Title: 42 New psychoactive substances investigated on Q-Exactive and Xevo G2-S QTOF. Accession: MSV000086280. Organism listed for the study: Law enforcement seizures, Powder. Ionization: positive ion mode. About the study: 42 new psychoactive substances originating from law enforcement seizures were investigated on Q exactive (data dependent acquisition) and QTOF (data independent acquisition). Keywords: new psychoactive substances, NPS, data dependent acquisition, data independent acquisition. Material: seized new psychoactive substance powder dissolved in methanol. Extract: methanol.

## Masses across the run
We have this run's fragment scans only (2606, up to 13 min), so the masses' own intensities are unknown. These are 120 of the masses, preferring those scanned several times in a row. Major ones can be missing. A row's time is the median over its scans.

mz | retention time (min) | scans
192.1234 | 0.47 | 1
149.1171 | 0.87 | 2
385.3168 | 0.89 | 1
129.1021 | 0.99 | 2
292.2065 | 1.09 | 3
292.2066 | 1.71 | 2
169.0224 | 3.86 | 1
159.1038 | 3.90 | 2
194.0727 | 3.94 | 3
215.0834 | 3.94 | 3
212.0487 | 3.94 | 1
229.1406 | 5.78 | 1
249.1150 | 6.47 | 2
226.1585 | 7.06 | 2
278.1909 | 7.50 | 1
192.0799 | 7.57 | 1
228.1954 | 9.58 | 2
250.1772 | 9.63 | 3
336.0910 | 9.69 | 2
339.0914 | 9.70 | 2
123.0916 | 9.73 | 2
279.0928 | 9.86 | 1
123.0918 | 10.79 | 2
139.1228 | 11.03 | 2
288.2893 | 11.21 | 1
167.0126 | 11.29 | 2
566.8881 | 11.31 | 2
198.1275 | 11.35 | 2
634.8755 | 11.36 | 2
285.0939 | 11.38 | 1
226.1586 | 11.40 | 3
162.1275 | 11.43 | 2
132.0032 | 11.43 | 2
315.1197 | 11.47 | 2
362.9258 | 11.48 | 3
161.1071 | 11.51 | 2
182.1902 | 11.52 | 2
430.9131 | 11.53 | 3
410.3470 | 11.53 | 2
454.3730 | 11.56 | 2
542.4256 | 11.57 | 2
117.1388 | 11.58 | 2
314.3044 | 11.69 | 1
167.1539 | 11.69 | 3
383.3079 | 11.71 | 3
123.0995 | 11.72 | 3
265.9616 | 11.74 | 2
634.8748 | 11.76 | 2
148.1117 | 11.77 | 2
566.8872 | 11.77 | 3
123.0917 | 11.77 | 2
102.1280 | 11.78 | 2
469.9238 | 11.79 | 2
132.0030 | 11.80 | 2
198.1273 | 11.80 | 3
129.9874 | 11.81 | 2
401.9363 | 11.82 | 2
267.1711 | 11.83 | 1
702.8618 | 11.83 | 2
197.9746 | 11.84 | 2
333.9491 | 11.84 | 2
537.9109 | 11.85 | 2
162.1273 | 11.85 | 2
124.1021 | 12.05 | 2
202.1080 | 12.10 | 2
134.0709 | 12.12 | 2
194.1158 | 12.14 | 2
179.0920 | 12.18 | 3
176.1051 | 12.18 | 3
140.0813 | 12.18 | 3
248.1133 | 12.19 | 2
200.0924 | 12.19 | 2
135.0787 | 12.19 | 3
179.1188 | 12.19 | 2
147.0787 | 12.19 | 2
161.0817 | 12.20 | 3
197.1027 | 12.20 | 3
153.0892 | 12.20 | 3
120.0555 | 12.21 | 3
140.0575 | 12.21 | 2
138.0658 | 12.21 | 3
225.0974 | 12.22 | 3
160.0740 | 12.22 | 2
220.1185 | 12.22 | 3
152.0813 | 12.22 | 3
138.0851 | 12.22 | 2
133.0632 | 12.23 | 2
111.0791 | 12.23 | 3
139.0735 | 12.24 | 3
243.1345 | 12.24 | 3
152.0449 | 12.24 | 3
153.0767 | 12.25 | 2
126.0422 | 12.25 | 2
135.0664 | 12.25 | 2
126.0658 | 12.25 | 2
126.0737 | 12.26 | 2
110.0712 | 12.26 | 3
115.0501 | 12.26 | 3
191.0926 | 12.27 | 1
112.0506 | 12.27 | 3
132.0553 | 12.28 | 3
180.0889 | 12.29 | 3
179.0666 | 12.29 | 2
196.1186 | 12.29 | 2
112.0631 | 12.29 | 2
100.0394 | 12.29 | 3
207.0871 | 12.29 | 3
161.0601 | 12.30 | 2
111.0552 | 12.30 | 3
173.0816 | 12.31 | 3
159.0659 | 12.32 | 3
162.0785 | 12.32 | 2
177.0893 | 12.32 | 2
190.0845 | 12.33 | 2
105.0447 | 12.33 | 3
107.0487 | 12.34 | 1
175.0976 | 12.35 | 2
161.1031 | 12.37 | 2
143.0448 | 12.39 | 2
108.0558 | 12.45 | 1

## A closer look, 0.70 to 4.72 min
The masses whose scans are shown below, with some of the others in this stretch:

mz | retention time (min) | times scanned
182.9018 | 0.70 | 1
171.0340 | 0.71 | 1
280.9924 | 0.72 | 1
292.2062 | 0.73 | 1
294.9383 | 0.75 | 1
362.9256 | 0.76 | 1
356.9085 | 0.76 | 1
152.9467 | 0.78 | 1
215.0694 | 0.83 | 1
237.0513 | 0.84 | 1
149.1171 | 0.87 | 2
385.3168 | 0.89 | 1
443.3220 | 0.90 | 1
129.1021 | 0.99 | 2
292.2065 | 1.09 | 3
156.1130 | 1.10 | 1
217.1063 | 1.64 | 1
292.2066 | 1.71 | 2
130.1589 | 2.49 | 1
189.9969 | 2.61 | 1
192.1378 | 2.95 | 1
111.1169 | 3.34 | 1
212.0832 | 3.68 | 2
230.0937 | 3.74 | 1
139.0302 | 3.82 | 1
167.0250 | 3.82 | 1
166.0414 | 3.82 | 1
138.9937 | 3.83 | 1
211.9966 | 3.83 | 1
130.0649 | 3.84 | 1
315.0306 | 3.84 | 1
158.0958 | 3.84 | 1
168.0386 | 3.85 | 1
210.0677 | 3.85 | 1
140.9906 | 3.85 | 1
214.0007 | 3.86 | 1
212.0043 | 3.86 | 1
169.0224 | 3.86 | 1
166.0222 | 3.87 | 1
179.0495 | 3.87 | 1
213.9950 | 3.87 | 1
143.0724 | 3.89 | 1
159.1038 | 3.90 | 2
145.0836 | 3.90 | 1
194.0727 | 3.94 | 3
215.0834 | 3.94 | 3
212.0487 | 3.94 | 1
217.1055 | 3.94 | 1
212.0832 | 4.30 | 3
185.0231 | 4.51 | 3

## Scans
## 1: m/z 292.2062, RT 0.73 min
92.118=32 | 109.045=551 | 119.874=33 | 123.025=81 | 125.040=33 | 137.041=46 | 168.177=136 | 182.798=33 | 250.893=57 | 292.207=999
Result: Ion formula C18H27FNO+; adduct and structure open. (p = 0.95). Likely class: Organooxygen compounds.
Peak assignments: 109.045 = C7H6F+ loss of C11H21NO; 123.025 = C7H4FO+ loss of C11H23N; 137.041 = C8H6FO+ loss of C10H21N; 292.207 = precursor

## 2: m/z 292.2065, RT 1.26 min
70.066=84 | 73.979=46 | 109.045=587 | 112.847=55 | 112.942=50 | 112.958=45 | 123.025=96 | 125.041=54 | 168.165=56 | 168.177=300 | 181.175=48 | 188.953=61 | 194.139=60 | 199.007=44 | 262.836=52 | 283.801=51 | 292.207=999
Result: Small ions: 168.177 C11H22N+, 70.066 C4H8N+.

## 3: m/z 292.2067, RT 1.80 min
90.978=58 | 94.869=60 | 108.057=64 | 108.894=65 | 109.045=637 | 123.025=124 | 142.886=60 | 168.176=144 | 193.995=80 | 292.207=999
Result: [M+H]+ of C18H26FNO; a weak lead is 1-(4-fluorophenyl)-2-pyrrolidin-1-yloctan-1-one, CCCCCCC(C(=O)c1ccc(F)cc1)N1CCCC1 or something close to it. (p = 0.52).
Ranked candidates for C18H26FNO [M+H]+: 1-(4-fluorophenyl)-2-pyrrolidin-1-yloctan-1-one, CCCCCCC(C(=O)c1ccc(F)cc1)N1CCCC1 0.41; other 0.59
Peak assignments: 109.045 = C7H6F+ loss of C11H21NO; 123.025 = C7H4FO+ loss of C11H23N; 168.176 = C11H22N+ loss of C7H5FO; 292.207 = precursor

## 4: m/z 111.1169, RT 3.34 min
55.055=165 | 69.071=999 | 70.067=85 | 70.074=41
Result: Ion formula C8H15+; adduct and structure open. (p = 1.00).
Peak assignments: 55.055 = C4H7+ loss of C4H8; 69.071 = C5H9+ loss of C3H6

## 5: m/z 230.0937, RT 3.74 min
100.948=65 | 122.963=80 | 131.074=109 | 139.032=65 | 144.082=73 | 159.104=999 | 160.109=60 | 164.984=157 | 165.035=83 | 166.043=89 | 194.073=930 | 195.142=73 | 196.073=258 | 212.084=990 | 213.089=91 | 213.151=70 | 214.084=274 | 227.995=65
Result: Tentative composition C11H17ClNO2+. (p = 0.55).
Peak assignments: 139.032 = C8H8Cl+ loss of C3H9NO2; 144.082 = C10H10N+; 166.043 = C9H9ClN+; 194.073 = C11H13ClN+ loss of 2 H2O; 212.084 = C11H15ClNO+ loss of H2O

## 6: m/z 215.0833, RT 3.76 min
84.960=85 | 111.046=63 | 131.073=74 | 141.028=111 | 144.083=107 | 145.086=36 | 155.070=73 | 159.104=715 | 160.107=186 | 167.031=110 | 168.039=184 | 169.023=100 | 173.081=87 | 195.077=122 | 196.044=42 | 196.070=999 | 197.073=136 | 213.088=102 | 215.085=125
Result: Precursor loses HF to 195.077. Small ions: 111.046 C6H7O2+.

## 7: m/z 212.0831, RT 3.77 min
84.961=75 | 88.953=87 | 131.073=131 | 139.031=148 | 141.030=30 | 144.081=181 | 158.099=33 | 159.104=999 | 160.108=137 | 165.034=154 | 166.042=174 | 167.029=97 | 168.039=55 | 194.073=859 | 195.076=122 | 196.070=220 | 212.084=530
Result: C11H15ClNO+; most likely C11H14ClNO as [M+H]+. No structure assigned. (p = 0.98).
Peak assignments: 139.031 = C8H8Cl+ loss of C3H7NO; 144.081 = C10H10N+; 166.042 = C9H9ClN+ loss of C2H6O; 194.073 = C11H13ClN+ loss of H2O; 212.084 = precursor

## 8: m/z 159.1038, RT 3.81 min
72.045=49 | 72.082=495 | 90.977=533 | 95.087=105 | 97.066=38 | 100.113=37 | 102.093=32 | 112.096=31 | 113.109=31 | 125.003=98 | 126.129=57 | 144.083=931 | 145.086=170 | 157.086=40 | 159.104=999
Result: Small ions: 95.087 C7H11+.

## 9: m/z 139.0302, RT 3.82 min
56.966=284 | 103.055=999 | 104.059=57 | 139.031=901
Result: Precursor loses HCl to 103.055. Small ions: 103.055 C8H7+. Tentative formulas, best first: C8H8Cl+, score 0.10.

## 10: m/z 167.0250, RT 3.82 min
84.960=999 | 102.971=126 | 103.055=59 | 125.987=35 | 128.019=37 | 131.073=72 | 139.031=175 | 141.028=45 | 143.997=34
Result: Precursor loses CO to 139.031. Small ions: 103.055 C8H7+.

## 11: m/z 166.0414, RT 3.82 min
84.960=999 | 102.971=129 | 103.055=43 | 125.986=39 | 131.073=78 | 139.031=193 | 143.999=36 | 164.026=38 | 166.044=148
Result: Tentative composition C9H9ClN+. Possibly formed in the source. Some main peaks are unassigned, so the spectrum may be mixed.

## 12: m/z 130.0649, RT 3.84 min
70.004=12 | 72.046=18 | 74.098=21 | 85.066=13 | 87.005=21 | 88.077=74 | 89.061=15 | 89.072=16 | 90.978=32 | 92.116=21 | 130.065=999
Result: Small ions: 89.061 C4H9O2+. Commonly read as 89.061 (polyethylene glycol unit), though other structures fit.

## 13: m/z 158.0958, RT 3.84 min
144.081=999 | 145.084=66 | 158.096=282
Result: Tentative composition C11H12N+. (p = 0.66).
Peak assignments: 144.081 = C10H10N+ loss of CH2; 158.096 = precursor

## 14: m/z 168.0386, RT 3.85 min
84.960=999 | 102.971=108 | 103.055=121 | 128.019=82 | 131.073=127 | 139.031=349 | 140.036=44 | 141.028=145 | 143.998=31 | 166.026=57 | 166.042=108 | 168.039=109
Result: Precursor loses HCN to 141.028.

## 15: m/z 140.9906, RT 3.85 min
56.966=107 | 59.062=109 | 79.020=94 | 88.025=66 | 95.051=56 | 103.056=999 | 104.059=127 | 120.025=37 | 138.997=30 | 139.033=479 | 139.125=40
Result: No confident match or formula.

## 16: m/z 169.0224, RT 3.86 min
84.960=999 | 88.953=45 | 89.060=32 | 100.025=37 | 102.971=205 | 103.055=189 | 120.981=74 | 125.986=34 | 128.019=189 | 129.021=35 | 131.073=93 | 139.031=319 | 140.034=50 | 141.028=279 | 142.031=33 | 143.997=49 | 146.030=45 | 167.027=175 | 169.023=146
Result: Precursor loses CO to 141.028.

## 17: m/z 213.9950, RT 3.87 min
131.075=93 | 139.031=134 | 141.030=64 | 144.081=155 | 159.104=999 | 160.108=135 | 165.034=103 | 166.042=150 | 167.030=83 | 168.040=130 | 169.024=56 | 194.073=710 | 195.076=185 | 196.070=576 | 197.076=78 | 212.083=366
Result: Unassigned.

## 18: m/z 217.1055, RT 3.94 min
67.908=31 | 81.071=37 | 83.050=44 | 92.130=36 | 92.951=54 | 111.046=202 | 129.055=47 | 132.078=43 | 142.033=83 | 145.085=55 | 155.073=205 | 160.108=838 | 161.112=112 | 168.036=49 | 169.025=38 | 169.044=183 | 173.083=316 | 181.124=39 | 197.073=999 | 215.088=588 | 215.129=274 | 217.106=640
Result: Ion formula C10H17O5+; adduct and structure open. This scan alone may not settle the call. Some main peaks are unassigned, so the spectrum may be mixed.

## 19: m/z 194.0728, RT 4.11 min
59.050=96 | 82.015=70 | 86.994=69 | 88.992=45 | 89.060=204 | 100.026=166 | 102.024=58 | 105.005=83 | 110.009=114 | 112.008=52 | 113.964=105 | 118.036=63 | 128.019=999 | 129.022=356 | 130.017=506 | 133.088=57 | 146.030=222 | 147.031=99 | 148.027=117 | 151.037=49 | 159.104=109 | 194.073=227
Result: Ion formula C11H13ClN+; adduct and structure open. Another ion of the same compound would help confirm this. Some main peaks are unassigned, so the spectrum may be mixed.

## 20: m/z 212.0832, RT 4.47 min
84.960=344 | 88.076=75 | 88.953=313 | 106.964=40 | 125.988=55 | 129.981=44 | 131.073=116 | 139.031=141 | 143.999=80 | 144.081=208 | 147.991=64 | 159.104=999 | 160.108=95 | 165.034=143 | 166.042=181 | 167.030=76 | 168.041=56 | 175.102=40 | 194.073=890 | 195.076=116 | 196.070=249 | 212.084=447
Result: C11H15ClNO+; most likely C11H14ClNO as [M+H]+. No structure assigned. (p = 0.98).
Peak assignments: 88.076 = C4H10NO+ loss of C7H5Cl; 139.031 = C8H8Cl+ loss of C3H7NO; 144.081 = C10H10N+; 166.042 = C9H9ClN+ loss of C2H6O; 194.073 = C11H13ClN+ loss of H2O; 212.084 = precursor

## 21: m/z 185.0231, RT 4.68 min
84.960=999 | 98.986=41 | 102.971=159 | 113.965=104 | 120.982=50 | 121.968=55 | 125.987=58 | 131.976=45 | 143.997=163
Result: Probably not a sample metabolite as such: calcium adduct ion, CaC6H8N3Na+. (p = 0.73)

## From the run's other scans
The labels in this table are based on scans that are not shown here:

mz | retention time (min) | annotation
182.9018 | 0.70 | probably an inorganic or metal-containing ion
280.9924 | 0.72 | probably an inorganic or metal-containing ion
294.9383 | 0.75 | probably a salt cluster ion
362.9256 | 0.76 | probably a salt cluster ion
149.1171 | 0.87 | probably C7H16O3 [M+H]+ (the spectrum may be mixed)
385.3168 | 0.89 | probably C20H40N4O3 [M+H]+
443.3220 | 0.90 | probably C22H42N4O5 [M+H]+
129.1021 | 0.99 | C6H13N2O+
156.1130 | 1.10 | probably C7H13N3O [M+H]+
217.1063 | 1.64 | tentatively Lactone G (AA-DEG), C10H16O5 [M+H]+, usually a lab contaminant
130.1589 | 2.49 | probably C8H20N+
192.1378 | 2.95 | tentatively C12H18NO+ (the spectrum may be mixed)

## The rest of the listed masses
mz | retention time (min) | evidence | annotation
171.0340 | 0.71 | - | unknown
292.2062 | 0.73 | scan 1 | C18H27FNO+
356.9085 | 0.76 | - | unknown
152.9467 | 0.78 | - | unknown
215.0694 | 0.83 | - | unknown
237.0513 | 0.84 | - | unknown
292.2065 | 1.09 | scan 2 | unknown
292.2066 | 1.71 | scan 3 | tentatively 1-(4-fluorophenyl)-2-pyrrolidin-1-yloctan-1-one or an isomer, C18H26FNO [M+H]+
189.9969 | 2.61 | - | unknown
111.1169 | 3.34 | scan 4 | C8H15+
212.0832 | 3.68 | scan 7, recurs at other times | probably C11H14ClNO [M+H]+ (perhaps background, or a peak's tail)
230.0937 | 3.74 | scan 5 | tentatively C11H17ClNO2+
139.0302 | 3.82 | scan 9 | unknown
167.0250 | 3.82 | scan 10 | unknown
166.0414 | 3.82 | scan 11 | tentatively C9H9ClN+ (the spectrum may be mixed)
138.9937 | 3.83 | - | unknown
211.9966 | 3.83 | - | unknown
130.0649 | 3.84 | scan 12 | unknown
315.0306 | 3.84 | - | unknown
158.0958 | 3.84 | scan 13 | tentatively C11H12N+
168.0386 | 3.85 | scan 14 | unknown
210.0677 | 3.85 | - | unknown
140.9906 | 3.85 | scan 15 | unknown
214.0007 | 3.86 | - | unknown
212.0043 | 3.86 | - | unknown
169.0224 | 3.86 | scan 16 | unknown
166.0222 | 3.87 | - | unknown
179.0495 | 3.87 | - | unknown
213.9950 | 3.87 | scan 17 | unknown
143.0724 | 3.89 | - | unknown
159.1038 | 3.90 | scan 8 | unknown
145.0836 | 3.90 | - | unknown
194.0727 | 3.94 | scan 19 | probably C11H13ClN+ (the spectrum may be mixed)
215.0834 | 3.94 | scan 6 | unknown
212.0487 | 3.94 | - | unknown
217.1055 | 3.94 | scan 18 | probably C10H17O5+ (the spectrum may be mixed)
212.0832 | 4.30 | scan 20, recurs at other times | probably C11H14ClNO [M+H]+ (perhaps background, or a peak's tail)
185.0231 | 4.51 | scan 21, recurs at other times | probably a calcium adduct ion (perhaps background, or a peak's tail)